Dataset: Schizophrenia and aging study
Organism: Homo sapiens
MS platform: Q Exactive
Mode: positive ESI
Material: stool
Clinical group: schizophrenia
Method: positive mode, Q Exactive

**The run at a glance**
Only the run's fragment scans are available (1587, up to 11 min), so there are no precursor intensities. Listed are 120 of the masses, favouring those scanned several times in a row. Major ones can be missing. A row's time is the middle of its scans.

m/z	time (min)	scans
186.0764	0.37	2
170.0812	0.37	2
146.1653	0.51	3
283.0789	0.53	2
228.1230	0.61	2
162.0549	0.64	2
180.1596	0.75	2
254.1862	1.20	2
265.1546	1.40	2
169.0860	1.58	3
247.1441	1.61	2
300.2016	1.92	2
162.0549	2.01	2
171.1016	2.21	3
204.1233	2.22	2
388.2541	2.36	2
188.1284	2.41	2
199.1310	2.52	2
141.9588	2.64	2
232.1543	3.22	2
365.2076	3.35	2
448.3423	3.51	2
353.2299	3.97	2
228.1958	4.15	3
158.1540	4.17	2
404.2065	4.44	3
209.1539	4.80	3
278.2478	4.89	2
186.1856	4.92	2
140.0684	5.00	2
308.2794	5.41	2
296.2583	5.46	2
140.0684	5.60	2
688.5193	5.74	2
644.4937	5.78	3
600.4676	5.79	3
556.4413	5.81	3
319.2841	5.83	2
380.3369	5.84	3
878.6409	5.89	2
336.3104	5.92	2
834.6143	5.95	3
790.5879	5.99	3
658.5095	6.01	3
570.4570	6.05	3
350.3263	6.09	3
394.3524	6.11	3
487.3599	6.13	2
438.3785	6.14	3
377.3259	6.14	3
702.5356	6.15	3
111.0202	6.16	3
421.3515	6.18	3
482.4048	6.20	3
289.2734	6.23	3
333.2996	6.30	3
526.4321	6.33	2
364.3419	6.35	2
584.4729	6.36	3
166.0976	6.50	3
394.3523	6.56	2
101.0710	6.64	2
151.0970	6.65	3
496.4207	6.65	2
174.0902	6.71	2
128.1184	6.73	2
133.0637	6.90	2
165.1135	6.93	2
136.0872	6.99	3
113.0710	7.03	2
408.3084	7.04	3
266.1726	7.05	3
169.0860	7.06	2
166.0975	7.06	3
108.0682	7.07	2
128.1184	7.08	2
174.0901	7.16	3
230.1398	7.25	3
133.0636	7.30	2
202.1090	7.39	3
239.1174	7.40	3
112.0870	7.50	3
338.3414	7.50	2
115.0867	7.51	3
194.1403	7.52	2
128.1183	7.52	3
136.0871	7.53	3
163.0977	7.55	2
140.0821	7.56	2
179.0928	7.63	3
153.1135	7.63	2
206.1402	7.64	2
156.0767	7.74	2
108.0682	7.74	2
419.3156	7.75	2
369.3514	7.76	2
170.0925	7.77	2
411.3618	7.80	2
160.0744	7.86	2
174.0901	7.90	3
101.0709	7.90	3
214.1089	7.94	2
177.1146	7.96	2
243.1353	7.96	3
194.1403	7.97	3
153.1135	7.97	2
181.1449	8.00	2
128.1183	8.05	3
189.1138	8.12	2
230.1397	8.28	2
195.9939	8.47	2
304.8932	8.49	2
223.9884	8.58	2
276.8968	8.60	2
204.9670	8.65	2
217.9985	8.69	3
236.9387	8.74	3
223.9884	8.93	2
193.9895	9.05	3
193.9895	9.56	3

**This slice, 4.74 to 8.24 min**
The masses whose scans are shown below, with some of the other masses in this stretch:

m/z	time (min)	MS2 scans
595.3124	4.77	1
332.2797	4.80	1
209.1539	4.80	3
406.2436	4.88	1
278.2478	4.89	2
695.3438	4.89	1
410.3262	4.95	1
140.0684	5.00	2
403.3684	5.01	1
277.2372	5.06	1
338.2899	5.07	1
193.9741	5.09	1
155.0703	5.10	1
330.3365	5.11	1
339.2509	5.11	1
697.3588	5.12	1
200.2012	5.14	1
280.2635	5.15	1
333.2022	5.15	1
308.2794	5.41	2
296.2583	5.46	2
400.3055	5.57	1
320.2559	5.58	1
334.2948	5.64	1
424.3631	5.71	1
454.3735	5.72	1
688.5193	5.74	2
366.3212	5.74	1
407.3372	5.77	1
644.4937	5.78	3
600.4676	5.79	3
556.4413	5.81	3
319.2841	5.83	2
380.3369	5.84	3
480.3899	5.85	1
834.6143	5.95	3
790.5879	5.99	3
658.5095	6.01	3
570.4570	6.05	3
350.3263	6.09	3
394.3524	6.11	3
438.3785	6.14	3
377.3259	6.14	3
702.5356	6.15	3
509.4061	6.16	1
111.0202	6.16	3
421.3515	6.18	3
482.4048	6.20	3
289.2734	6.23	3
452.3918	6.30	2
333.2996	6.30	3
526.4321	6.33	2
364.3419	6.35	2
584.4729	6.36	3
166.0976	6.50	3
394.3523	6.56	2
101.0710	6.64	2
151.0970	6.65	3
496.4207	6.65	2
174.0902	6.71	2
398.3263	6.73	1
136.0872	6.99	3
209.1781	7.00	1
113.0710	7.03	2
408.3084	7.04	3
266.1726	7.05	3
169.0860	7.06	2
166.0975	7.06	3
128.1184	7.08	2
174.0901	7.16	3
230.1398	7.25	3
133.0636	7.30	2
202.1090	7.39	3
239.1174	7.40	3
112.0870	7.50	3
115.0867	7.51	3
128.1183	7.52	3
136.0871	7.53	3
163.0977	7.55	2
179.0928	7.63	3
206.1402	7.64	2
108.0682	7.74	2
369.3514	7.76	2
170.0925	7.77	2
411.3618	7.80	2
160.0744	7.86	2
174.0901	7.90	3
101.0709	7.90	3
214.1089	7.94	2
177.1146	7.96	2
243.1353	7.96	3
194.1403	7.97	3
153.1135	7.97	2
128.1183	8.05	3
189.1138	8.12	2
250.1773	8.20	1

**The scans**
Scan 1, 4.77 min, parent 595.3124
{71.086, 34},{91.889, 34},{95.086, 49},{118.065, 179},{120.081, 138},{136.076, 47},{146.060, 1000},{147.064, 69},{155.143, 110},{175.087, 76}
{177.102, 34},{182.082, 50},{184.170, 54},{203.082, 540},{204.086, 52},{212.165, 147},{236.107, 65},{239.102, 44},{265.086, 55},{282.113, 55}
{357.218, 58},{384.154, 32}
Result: Small ions: 155.143 C10H19O+, 120.081 C8H10N+, 118.065 C8H8N+. Ranked ion formulas (unconfirmed): C32H43N4O7+, score 0.10. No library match.

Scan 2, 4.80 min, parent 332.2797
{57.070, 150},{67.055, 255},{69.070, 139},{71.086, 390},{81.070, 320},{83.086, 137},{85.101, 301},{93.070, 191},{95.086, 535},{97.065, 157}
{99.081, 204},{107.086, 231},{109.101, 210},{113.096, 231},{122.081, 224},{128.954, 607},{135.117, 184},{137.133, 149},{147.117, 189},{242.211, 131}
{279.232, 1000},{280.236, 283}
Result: The ion is C18H38NO4+.
Peaks:
- 57.070 = C4H9+
- 67.055 = C5H7+
- 69.070 = C5H9+
- 71.086 = C5H11+
- 81.070 = C6H9+
- 83.086 = C6H11+
- 85.101 = C6H13+
- 93.070 = C7H9+
- 95.086 = C7H11+
- 97.065 = C6H9O+
- 99.081 = C6H11O+
- 107.086 = C8H11+
- 109.101 = C8H13+
- 113.096 = C7H13O+
- 135.117 = C10H15+
- 137.133 = C10H17+
- 147.117 = C11H15+
- 242.211 = C14H28NO2+ (loss of C4H10O2)
- 279.232 = C18H31O2+ (loss of 2 H2O + NH3)

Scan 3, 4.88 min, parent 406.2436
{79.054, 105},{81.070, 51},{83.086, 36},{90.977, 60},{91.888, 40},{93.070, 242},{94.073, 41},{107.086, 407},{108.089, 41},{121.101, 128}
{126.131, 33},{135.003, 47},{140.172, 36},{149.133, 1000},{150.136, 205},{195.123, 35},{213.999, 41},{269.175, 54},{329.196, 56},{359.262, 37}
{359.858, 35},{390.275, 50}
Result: C19H36NO8+; most likely C19H32O8 as [M+NH4]+. No structure assigned.
Peaks:
- 79.054 = C6H7+
- 81.070 = C6H9+
- 93.070 = C7H9+
- 107.086 = C8H11+
- 121.101 = C9H13+
- 149.133 = C11H17+
- 269.175 = C15H25O4+
- 329.196 = C17H29O6+ (loss of C2H7NO2)

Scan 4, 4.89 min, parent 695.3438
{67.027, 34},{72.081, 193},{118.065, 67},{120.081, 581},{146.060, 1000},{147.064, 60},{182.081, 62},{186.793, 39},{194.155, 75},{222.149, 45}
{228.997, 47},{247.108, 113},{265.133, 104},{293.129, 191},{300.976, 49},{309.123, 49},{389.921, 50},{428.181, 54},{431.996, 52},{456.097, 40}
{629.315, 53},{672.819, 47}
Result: Small ions: 120.081 C8H10N+, 118.065 C8H8N+, 72.081 C4H10N+. Often a marker: 120.081 (phenylalanine immonium); isomers are possible. Ranked ion formulas (unconfirmed): C27H55N2O18+, score 0.11. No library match.

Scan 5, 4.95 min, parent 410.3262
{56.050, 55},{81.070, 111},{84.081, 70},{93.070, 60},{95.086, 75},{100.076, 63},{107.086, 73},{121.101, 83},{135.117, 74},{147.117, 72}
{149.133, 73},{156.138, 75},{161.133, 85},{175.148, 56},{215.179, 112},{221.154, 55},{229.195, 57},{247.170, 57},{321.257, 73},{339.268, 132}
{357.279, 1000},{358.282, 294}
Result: The ion is C24H44NO4+. Likely class: Steroids and steroid derivatives.
Peaks:
- 81.070 = C6H9+
- 93.070 = C7H9+
- 95.086 = C7H11+
- 107.086 = C8H11+
- 121.101 = C9H13+
- 135.117 = C10H15+
- 147.117 = C11H15+
- 149.133 = C11H17+
- 156.138 = C9H18NO+
- 161.133 = C12H17+
- 175.148 = C13H19+
- 215.179 = C16H23+
- 221.154 = C14H21O2+
- 321.257 = C24H33+
- 339.268 = C24H35O+
- 357.279 = C24H37O2+ (loss of 2 H2O + NH3)

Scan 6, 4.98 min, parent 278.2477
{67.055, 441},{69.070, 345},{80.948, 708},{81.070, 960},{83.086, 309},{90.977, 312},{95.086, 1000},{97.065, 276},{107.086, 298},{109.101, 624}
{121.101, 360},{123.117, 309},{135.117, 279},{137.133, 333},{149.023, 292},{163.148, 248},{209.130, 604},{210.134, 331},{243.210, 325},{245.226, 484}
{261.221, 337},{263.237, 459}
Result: The ion is C18H32NO+.
Peaks:
- 67.055 = C5H7+
- 69.070 = C5H9+
- 81.070 = C6H9+
- 83.086 = C6H11+
- 95.086 = C7H11+
- 97.065 = C6H9O+
- 107.086 = C8H11+
- 109.101 = C8H13+
- 121.101 = C9H13+
- 123.117 = C9H15+
- 135.117 = C10H15+
- 137.133 = C10H17+
- 163.148 = C12H19+
- 243.210 = C18H27+ (loss of H2O + NH3)
- 261.221 = C18H29O+ (loss of NH3)

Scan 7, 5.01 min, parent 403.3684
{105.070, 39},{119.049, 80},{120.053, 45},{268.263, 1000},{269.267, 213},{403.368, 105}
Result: [M]+ of C26H47N2O; a weak lead is miramistin ion, CCCCCCCCCCCCCC(=O)NCCC[N+](C)(C)Cc1ccccc1 or something close to it.
Peaks:
- 119.049 = C8H7O+
- 268.263 = C17H34NO+
- 403.368 = C26H47N2O+ (precursor)

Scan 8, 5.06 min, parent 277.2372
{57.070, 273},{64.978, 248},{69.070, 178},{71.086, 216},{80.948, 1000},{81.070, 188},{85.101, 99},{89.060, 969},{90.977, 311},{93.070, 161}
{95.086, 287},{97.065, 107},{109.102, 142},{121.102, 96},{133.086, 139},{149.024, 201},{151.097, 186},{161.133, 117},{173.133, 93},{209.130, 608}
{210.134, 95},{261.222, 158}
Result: The ion is C15H33O4+. This scan alone may not settle the call.
Peaks:
- 57.070 = C4H9+
- 69.070 = C5H9+
- 71.086 = C5H11+
- 81.070 = C6H9+
- 85.101 = C6H13+
- 93.070 = C7H9+
- 95.086 = C7H11+
- 97.065 = C6H9O+
- 109.102 = C8H13+
- 121.102 = C9H13+
- 151.097 = C6H15O4+
- 161.133 = C12H17+

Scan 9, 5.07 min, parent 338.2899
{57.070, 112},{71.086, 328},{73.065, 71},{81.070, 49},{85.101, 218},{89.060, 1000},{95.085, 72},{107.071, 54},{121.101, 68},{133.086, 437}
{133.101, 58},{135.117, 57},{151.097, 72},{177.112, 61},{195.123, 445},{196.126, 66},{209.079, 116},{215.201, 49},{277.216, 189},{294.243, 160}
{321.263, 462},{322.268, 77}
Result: C17H40NO5+; most likely C17H36O5 as [M+NH4]+. No structure assigned.
Possible structures for C17H36O5 [M+NH4]+ (probability):
- 29% 2-[2-[2-(2-nonoxyethoxy)ethoxy]ethoxy]ethanol, CCCCCCCCCOCCOCCOCCOCCO
- 18% 2-[2-[2-[2-(7-methyloctoxy)ethoxy]ethoxy]ethoxy]ethanol, CC(C)CCCCCCOCCOCCOCCOCCO
- 9% 2-[2-[2-[2-(6-methyloctoxy)ethoxy]ethoxy]ethoxy]ethanol, CCC(C)CCCCCOCCOCCOCCOCCO
- 44% other
Peaks:
- 57.070 = C4H9+
- 71.086 = C5H11+
- 73.065 = C4H9O+
- 81.070 = C6H9+
- 85.101 = C6H13+
- 95.085 = C7H11+
- 107.071 = C4H11O3+
- 121.101 = C9H13+
- 133.101 = C10H13+
- 135.117 = C10H15+
- 151.097 = C6H15O4+
- 195.123 = C8H19O5+
- 321.263 = C17H37O5+ (loss of NH3)

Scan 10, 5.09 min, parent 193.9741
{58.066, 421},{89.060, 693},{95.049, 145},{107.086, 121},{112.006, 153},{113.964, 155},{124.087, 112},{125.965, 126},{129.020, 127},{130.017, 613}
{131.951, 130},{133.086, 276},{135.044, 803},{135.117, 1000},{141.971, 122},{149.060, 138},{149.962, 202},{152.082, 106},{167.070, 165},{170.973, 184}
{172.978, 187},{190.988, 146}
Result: Formula: undetermined. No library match.

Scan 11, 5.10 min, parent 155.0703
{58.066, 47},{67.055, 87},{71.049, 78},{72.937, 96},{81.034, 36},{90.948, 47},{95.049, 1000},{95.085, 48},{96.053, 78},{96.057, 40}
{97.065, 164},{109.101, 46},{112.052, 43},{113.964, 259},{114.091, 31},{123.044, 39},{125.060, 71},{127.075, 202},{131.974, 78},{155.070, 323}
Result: The ion is C8H11O3+.
Peaks:
- 67.055 = C5H7+ (loss of C3H4O3)
- 71.049 = C4H7O+ (loss of C4H4O2)
- 95.049 = C6H7O+ (loss of C2H4O2)
- 97.065 = C6H9O+ (loss of C2H2O2)
- 125.060 = C7H9O2+ (loss of CH2O)
- 127.075 = C7H11O2+ (loss of CO)
- 155.070 = C8H11O3+ (precursor)

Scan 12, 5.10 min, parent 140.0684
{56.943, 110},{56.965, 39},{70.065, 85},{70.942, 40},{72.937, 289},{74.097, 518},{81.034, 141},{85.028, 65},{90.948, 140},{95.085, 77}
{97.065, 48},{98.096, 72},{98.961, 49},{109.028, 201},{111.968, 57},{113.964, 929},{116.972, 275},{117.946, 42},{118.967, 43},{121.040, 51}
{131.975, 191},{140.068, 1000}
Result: Small ions: 70.065 C4H8N+. Formula: undetermined. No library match.

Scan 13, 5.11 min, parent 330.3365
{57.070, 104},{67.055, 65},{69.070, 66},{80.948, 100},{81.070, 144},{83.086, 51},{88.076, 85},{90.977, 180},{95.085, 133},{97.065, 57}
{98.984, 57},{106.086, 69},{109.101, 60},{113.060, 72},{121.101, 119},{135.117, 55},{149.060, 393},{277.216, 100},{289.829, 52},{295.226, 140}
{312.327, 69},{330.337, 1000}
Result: The ion is C20H44NO2+.

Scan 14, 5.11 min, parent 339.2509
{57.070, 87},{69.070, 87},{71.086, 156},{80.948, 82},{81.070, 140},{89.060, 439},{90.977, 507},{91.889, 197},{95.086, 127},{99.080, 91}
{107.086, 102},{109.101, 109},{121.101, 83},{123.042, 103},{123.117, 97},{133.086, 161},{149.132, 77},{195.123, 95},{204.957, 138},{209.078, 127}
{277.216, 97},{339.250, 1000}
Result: Best ion formula, uncertain: C18H36NaO4+. This scan alone may not settle the call.
Peaks:
- 57.070 = C4H9+
- 69.070 = C5H9+
- 71.086 = C5H11+
- 81.070 = C6H9+
- 95.086 = C7H11+
- 99.080 = C6H11O+
- 107.086 = C8H11+
- 109.101 = C8H13+
- 121.101 = C9H13+
- 123.042 = C5H8NaO2+
- 123.117 = C9H15+
- 149.132 = C11H17+
- 339.250 = C18H36NaO4+ (precursor)

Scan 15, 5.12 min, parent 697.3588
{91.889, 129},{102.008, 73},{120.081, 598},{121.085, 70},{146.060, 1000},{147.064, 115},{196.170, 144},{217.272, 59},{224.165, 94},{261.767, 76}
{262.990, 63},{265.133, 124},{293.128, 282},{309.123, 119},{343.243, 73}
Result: Best ion formula, uncertain: C40H49N4O7+.
Peaks:
- 120.081 = C8H10N+
- 146.060 = C9H8NO+
- 196.170 = C12H22NO+
- 224.165 = C13H22NO2+
- 265.133 = C17H17N2O+
- 293.128 = C18H17N2O2+
- 309.123 = C18H17N2O3+
- 343.243 = C26H31+

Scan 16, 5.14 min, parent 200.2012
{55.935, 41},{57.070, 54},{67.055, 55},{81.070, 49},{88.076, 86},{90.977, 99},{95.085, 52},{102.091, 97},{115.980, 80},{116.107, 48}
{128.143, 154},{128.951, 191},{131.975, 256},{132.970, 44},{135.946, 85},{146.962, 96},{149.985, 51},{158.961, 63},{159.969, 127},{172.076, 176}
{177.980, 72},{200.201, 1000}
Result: Best ion formula, uncertain: C12H26NO+.

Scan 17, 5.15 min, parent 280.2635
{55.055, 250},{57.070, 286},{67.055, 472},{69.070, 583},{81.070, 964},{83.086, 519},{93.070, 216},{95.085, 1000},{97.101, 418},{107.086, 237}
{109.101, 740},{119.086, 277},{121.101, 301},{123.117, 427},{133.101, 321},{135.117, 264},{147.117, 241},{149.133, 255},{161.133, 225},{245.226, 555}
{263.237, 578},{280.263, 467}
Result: The ion is C18H34NO+.
Peaks:
- 55.055 = C4H7+
- 57.070 = C4H9+
- 67.055 = C5H7+
- 69.070 = C5H9+
- 81.070 = C6H9+
- 83.086 = C6H11+
- 93.070 = C7H9+
- 95.085 = C7H11+
- 97.101 = C7H13+
- 107.086 = C8H11+
- 109.101 = C8H13+
- 119.086 = C9H11+
- 121.101 = C9H13+
- 123.117 = C9H15+
- 133.101 = C10H13+
- 135.117 = C10H15+
- 147.117 = C11H15+
- 149.133 = C11H17+
- 245.226 = C18H29+ (loss of H2O + NH3)
- 263.237 = C18H31O+ (loss of NH3)
- 280.263 = C18H34NO+ (precursor)

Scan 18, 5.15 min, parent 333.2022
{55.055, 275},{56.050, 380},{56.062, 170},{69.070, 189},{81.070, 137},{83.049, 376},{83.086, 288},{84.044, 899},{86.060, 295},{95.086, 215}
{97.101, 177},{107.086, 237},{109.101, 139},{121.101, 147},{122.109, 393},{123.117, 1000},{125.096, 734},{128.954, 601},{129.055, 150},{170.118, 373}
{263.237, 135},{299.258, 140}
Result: Small ions: 170.118 C9H16NO2+, 129.055 C6H9O3+, 125.096 C8H13O+, 123.117 C9H15+, 121.101 C9H13+, 109.101 C8H13+, 107.086 C8H11+, 97.101 C7H13+, 95.086 C7H11+, 86.060 C4H8NO+, 84.044 C4H6NO+, 83.086 C6H11+, 83.049 C5H7O+, 81.070 C6H9+, 69.070 C5H9+, 56.050 C3H6N+, 55.055 C4H7+. Often a marker: 84.044 (glutamate or glutamine fragment); isomers are possible. Ranked ion formulas (unconfirmed): C15H29N2O6+, score 0.41. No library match.

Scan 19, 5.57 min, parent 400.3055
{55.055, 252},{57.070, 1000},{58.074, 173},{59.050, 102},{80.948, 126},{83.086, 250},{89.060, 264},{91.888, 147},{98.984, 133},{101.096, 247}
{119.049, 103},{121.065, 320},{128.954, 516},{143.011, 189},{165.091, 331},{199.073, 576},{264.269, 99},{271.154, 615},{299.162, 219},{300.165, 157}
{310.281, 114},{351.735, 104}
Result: C22H42NO5+; most likely C22H38O5 as [M+NH4]+. No structure assigned.
Possible structures for C22H38O5 [M+NH4]+ (probability):
- 47% Triton X-45(n=4), CC(C)(C)CC(C)(C)c1ccc(OCCOCCOCCOCCO)cc1
- 53% other
Peaks:
- 55.055 = C4H7+
- 57.070 = C4H9+
- 59.050 = C3H7O+
- 83.086 = C6H11+
- 101.096 = C6H13O+
- 119.049 = C8H7O+
- 121.065 = C8H9O+
- 165.091 = C10H13O2+
- 264.269 = C18H34N+
- 271.154 = C14H23O5+

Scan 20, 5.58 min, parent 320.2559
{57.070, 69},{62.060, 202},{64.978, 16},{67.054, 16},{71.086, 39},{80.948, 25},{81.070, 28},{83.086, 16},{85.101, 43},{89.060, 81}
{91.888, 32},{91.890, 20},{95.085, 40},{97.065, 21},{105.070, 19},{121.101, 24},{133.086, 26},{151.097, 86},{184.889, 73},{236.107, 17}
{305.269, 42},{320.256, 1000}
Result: The ion is C18H35NNaO2+. Another ion of the same compound would help confirm this.
Peaks:
- 57.070 = C4H9+
- 62.060 = C2H8NO+
- 67.054 = C5H7+
- 71.086 = C5H11+
- 81.070 = C6H9+
- 83.086 = C6H11+
- 85.101 = C6H13+
- 95.085 = C7H11+
- 97.065 = C6H9O+
- 105.070 = C8H9+
- 121.101 = C9H13+
- 320.256 = C18H35NNaO2+ (precursor)

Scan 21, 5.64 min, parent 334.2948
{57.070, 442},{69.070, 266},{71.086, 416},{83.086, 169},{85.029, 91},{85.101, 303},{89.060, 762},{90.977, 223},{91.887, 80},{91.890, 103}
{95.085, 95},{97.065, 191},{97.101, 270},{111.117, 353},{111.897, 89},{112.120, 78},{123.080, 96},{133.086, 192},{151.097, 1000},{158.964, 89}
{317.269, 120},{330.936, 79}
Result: C18H40NO4+; most likely C18H36O4 as [M+NH4]+. No structure assigned.
Peaks:
- 57.070 = C4H9+
- 69.070 = C5H9+
- 71.086 = C5H11+
- 83.086 = C6H11+
- 85.029 = C4H5O2+
- 85.101 = C6H13+
- 95.085 = C7H11+
- 97.065 = C6H9O+
- 97.101 = C7H13+
- 111.117 = C8H15+
- 123.080 = C8H11O+
- 151.097 = C6H15O4+
- 317.269 = C18H37O4+ (loss of NH3)

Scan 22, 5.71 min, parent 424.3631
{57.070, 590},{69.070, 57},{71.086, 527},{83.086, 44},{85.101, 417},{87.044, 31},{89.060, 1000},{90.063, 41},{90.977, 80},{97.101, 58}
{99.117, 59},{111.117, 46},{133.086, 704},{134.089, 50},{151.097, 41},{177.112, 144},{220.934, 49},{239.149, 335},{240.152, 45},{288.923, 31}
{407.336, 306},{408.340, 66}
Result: [M+NH4]+ of C22H46O6; a weak lead is Laureth-5, CCCCCCCCCCCCOCCOCCOCCOCCOCCO or something close to it.
Peaks:
- 57.070 = C4H9+
- 69.070 = C5H9+
- 71.086 = C5H11+
- 83.086 = C6H11+
- 85.101 = C6H13+
- 97.101 = C7H13+
- 99.117 = C7H15+
- 111.117 = C8H15+
- 151.097 = C6H15O4+
- 239.149 = C10H23O6+
- 407.336 = C22H47O6+ (loss of NH3)

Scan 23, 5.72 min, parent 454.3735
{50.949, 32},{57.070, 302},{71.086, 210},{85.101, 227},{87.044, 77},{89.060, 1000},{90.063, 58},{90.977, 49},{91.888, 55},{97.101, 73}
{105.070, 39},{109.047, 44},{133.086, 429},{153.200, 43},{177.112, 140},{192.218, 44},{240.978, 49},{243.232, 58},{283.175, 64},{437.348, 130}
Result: [M+NH4]+ of C23H48O7; a weak lead is CCCCCCCCCCCOCCOCCOCCOCCOCCOCCO or something close to it.
Peaks:
- 57.070 = C4H9+
- 71.086 = C5H11+
- 85.101 = C6H13+
- 87.044 = C4H7O2+
- 89.060 = C4H9O2+
- 97.101 = C7H13+
- 133.086 = C6H13O3+
- 177.112 = C8H17O4+
- 243.232 = C15H31O2+
- 283.175 = C12H27O7+
- 437.348 = C23H49O7+ (loss of NH3)

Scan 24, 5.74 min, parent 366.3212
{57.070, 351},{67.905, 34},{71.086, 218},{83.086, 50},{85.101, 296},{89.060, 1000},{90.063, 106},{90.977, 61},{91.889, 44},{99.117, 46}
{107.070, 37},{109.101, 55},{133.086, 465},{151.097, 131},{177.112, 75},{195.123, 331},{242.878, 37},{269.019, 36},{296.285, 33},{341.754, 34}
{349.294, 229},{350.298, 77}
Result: C19H44NO5+; most likely C19H40O5 as [M+NH4]+. No structure assigned.
Possible structures for C19H40O5 [M+NH4]+ (probability):
- 50% 2-[2-[2-(2-undecoxyethoxy)ethoxy]ethoxy]ethanol, CCCCCCCCCCCOCCOCCOCCOCCO
- 4% 2-[2-[2-[2-(9-methyldecoxy)ethoxy]ethoxy]ethoxy]ethanol, CC(C)CCCCCCCCOCCOCCOCCOCCO
- 46% other
Peaks:
- 57.070 = C4H9+
- 71.086 = C5H11+
- 83.086 = C6H11+
- 85.101 = C6H13+
- 99.117 = C7H15+
- 109.101 = C8H13+
- 151.097 = C6H15O4+
- 195.123 = C8H19O5+
- 349.294 = C19H41O5+ (loss of NH3)

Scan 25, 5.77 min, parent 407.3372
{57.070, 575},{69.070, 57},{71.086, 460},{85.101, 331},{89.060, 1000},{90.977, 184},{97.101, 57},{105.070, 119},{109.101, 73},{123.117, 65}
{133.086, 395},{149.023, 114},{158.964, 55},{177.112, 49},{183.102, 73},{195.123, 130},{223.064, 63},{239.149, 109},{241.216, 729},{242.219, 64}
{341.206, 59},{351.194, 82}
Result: Appears at about the same time as scan 22, and the two masses fit one molecule, C22H46O6, as [M+NH4]+ there and [M+H]+ here. The ion is then C22H47O6+.
Peaks:
- 57.070 = C4H9+
- 69.070 = C5H9+
- 71.086 = C5H11+
- 85.101 = C6H13+
- 97.101 = C7H13+
- 105.070 = C8H9+
- 109.101 = C8H13+
- 123.117 = C9H15+
- 183.102 = C10H15O3+
- 195.123 = C8H19O5+
- 239.149 = C10H23O6+

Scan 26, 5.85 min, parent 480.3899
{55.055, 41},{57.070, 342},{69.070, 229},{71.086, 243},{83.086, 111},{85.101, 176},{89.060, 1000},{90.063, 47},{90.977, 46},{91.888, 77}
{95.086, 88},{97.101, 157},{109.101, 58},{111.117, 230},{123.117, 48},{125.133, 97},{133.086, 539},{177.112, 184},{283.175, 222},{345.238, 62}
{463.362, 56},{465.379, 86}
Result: C25H54NO7+; most likely C25H50O7 as [M+NH4]+. No structure assigned.
Peaks:
- 55.055 = C4H7+
- 57.070 = C4H9+
- 69.070 = C5H9+
- 71.086 = C5H11+
- 83.086 = C6H11+
- 85.101 = C6H13+
- 95.086 = C7H11+
- 97.101 = C7H13+
- 109.101 = C8H13+
- 111.117 = C8H15+
- 123.117 = C9H15+
- 125.133 = C9H17+
- 283.175 = C12H27O7+
- 463.362 = C25H51O7+ (loss of NH3)

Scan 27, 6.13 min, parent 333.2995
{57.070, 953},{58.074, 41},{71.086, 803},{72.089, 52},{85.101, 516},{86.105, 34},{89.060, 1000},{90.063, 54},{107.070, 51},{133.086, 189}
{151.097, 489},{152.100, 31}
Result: The ion is C19H41O4+.
Peaks:
- 57.070 = C4H9+
- 71.086 = C5H11+
- 85.101 = C6H13+
- 107.070 = C4H11O3+
- 151.097 = C6H15O4+

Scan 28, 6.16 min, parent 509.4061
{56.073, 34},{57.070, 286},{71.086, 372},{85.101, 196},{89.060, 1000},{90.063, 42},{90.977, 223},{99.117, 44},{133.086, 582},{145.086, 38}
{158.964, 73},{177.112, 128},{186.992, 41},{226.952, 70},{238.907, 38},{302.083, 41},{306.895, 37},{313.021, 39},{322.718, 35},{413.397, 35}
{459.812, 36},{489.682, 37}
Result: C27H57O8+; most likely C27H56O8 as [M+H]+. No structure assigned. Likely class: Organooxygen compounds.
Possible structures for C27H56O8 [M+H]+ (probability):
- 28% CCCCCCCCCCCCCOCCOCCOCCOCCOCCOCCOCCO
- 16% CCCCCCCCCCCCOCC(C)OCCOCCOCCOCCOCCOCCO
- 56% other
Peaks:
- 57.070 = C4H9+
- 71.086 = C5H11+
- 85.101 = C6H13+
- 99.117 = C7H15+

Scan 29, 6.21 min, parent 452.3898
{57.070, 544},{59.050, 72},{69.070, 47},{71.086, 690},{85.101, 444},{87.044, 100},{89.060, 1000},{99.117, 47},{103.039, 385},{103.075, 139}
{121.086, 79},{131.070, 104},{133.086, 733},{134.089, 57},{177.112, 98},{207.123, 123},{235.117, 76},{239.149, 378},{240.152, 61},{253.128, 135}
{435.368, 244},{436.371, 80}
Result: Small ions: 133.086 C6H13O3+, 131.070 C6H11O3+, 121.086 C5H13O3+, 103.075 C5H11O2+, 103.039 C4H7O3+, 89.060 C4H9O2+, 87.044 C4H7O2+, 85.101 C6H13+, 71.086 C5H11+, 59.050 C3H7O+, 57.070 C4H9+. Often a marker: 133.086 (polyethylene glycol unit), 89.060 (polyethylene glycol unit); isomers are possible. Formula: undetermined. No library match.

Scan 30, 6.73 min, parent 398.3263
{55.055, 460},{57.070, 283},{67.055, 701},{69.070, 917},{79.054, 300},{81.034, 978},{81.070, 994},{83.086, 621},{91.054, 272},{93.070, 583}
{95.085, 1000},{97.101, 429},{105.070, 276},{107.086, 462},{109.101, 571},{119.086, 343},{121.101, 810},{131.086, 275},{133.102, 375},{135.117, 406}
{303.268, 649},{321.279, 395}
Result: C23H44NO4+; most likely C23H40O4 as [M+NH4]+. No structure assigned.
Possible structures for C23H40O4 [M+NH4]+ (probability):
- 20% Persin, CCCCCC=CCC=CCCCCCCCC(=O)CC(O)COC(C)=O
- 80% other
Peaks:
- 55.055 = C4H7+
- 57.070 = C4H9+
- 67.055 = C5H7+
- 69.070 = C5H9+
- 79.054 = C6H7+
- 81.034 = C5H5O+
- 81.070 = C6H9+
- 83.086 = C6H11+
- 91.054 = C7H7+
- 93.070 = C7H9+
- 95.085 = C7H11+
- 97.101 = C7H13+
- 105.070 = C8H9+
- 107.086 = C8H11+
- 109.101 = C8H13+
- 119.086 = C9H11+
- 121.101 = C9H13+
- 131.086 = C10H11+
- 133.102 = C10H13+
- 135.117 = C10H15+
- 303.268 = C21H35O+
- 321.279 = C21H37O2+ (loss of C2H7NO2)

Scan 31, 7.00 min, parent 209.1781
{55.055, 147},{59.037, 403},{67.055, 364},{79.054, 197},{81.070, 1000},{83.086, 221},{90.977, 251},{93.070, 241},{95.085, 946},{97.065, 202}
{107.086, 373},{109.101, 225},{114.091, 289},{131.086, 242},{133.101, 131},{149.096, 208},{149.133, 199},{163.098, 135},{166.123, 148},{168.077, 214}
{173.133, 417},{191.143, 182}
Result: Small ions: 166.123 C10H16NO+, 149.133 C11H17+. Formula: undetermined. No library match.

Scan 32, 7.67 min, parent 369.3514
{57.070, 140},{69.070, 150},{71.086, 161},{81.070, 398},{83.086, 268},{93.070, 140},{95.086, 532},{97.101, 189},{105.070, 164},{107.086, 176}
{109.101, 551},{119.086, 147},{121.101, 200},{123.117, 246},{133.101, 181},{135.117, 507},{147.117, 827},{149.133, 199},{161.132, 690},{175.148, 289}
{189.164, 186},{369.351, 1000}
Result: The ion is C27H45+.
Peaks:
- 57.070 = C4H9+
- 69.070 = C5H9+
- 71.086 = C5H11+
- 81.070 = C6H9+
- 83.086 = C6H11+
- 93.070 = C7H9+
- 95.086 = C7H11+
- 97.101 = C7H13+
- 105.070 = C8H9+
- 107.086 = C8H11+
- 109.101 = C8H13+
- 119.086 = C9H11+
- 121.101 = C9H13+
- 123.117 = C9H15+
- 133.101 = C10H13+
- 135.117 = C10H15+
- 147.117 = C11H15+
- 149.133 = C11H17+
- 161.132 = C12H17+
- 175.148 = C13H19+
- 189.164 = C14H21+
- 369.351 = C27H45+ (precursor)

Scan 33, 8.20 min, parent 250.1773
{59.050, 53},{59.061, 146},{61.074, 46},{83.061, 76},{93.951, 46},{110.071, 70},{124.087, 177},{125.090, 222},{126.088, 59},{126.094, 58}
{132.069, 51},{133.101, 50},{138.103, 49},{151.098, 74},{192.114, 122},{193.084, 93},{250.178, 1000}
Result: Best ion formula, uncertain: C13H25NNaO2+. Another ion of the same compound would help confirm this.

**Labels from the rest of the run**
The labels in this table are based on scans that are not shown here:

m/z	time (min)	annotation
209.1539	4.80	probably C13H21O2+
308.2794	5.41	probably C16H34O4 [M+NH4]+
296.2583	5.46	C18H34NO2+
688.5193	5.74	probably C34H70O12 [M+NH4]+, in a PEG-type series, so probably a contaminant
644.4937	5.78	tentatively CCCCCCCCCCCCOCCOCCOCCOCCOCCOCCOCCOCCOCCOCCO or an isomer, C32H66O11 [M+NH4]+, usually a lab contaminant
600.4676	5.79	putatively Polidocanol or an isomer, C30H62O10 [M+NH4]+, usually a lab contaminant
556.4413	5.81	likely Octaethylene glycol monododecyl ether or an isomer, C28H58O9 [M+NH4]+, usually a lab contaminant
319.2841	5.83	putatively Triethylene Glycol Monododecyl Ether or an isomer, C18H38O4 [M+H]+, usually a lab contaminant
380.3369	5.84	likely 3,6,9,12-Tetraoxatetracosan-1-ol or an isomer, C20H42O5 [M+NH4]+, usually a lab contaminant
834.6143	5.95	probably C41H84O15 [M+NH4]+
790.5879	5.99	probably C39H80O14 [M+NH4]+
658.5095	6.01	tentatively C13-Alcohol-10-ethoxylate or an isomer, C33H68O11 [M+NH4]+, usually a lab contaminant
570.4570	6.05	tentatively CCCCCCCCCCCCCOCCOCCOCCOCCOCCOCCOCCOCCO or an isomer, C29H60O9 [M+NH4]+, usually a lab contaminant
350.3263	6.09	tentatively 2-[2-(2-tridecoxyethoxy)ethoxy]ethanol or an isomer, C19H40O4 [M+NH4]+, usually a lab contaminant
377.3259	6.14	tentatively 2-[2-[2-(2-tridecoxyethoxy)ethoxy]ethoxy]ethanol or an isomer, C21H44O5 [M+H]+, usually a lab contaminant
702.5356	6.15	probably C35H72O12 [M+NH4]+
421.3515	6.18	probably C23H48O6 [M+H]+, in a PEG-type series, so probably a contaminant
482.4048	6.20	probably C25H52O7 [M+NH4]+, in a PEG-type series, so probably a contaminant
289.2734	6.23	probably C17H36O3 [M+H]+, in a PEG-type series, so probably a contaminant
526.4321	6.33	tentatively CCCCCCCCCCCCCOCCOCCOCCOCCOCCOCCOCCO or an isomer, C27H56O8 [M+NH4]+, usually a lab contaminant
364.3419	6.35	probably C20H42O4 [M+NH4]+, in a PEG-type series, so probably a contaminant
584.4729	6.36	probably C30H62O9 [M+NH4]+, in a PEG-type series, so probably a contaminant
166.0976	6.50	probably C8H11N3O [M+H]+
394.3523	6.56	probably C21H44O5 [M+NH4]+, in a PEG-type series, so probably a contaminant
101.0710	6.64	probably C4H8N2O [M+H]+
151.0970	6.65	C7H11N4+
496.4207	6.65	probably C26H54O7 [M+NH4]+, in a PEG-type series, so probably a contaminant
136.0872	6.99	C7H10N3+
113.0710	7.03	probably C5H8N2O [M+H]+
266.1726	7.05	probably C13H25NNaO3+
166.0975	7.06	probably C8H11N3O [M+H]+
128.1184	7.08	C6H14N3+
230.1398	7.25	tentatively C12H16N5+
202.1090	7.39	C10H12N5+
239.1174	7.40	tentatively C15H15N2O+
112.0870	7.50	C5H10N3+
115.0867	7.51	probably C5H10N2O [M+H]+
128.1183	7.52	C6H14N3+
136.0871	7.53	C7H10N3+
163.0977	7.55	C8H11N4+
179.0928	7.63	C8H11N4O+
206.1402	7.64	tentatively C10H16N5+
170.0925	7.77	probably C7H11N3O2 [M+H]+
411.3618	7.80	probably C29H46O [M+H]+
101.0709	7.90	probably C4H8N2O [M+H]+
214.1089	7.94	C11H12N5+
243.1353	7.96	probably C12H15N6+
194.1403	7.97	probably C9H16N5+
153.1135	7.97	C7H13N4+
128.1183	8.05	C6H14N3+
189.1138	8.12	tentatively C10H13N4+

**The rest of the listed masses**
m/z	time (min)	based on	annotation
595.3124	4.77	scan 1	unknown
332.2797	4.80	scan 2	C18H38NO4+
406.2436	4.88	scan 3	probably C19H32O8 [M+NH4]+
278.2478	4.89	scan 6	C18H32NO+
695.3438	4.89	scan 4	unknown
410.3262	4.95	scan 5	C24H44NO4+
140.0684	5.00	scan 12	unknown
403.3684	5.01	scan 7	tentatively miramistin ion or an isomer, C26H47N2O [M]+, usually a lab contaminant
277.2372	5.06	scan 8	probably C15H33O4+
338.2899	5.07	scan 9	probably C17H36O5 [M+NH4]+
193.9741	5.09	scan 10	unknown
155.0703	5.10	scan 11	C8H11O3+
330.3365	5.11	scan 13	probably C20H44NO2+
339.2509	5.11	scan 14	tentatively C18H36NaO4+
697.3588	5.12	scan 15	tentatively C40H49N4O7+
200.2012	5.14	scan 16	tentatively C12H26NO+
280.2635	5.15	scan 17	C18H34NO+
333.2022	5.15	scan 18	unknown
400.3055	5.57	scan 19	probably C22H38O5 [M+NH4]+
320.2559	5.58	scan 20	probably C18H35NNaO2+
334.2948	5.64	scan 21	probably C18H36O4 [M+NH4]+
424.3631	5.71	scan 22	tentatively Laureth-5 or an isomer, C22H46O6 [M+NH4]+, usually a lab contaminant
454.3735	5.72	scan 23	tentatively CCCCCCCCCCCOCCOCCOCCOCCOCCOCCO or an isomer, C23H48O7 [M+NH4]+, usually a lab contaminant
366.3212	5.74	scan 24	probably C19H40O5 [M+NH4]+
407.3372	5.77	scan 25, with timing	probably [M+H]+ of the molecule that gives 424.3631 (tentatively Laureth-5 or an isomer), usually a lab contaminant
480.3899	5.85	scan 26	probably C25H50O7 [M+NH4]+
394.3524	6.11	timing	probably [M+NH4]+ of the molecule that gives 377.3259 (C21H44O5), usually a lab contaminant
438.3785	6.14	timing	probably [M+NH4]+ of the molecule that gives 421.3515 (C23H48O6), in a PEG-type series, so probably a contaminant
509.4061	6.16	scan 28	probably C27H56O8 [M+H]+, in a PEG-type series, so probably a contaminant
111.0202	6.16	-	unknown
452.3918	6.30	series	likely a PEG-type polymer or detergent, in a series 44.026 Da apart in neutral mass
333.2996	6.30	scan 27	C19H41O4+, in a PEG-type series, so probably a contaminant
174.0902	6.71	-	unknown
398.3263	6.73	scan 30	probably C23H40O4 [M+NH4]+
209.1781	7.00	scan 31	unknown
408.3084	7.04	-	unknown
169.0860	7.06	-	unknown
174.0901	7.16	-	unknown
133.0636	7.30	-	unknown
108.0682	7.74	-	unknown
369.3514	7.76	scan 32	C27H45+
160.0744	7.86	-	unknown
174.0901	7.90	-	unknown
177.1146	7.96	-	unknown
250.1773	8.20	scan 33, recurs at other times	tentatively C13H25NNaO2+ (perhaps background, or a peak's tail)

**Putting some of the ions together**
- At 5.71 min, 2 masses probably come from one molecule, tentatively Laureth-5 or an isomer (C22H46O6), usually a lab contaminant: 424.3631 [M+NH4]+ and 407.3372 [M+H]+.
- At 6.14 min, 2 masses probably come from one molecule, tentatively 2-[2-[2-(2-tridecoxyethoxy)ethoxy]ethoxy]ethanol or an isomer (C21H44O5), usually a lab contaminant: 377.3259 [M+H]+ and 394.3524 [M+NH4]+.
- At 6.18 min, 2 masses probably come from one molecule, C23H48O6, in a PEG-type series, so probably a contaminant: 421.3515 [M+H]+ and 438.3785 [M+NH4]+.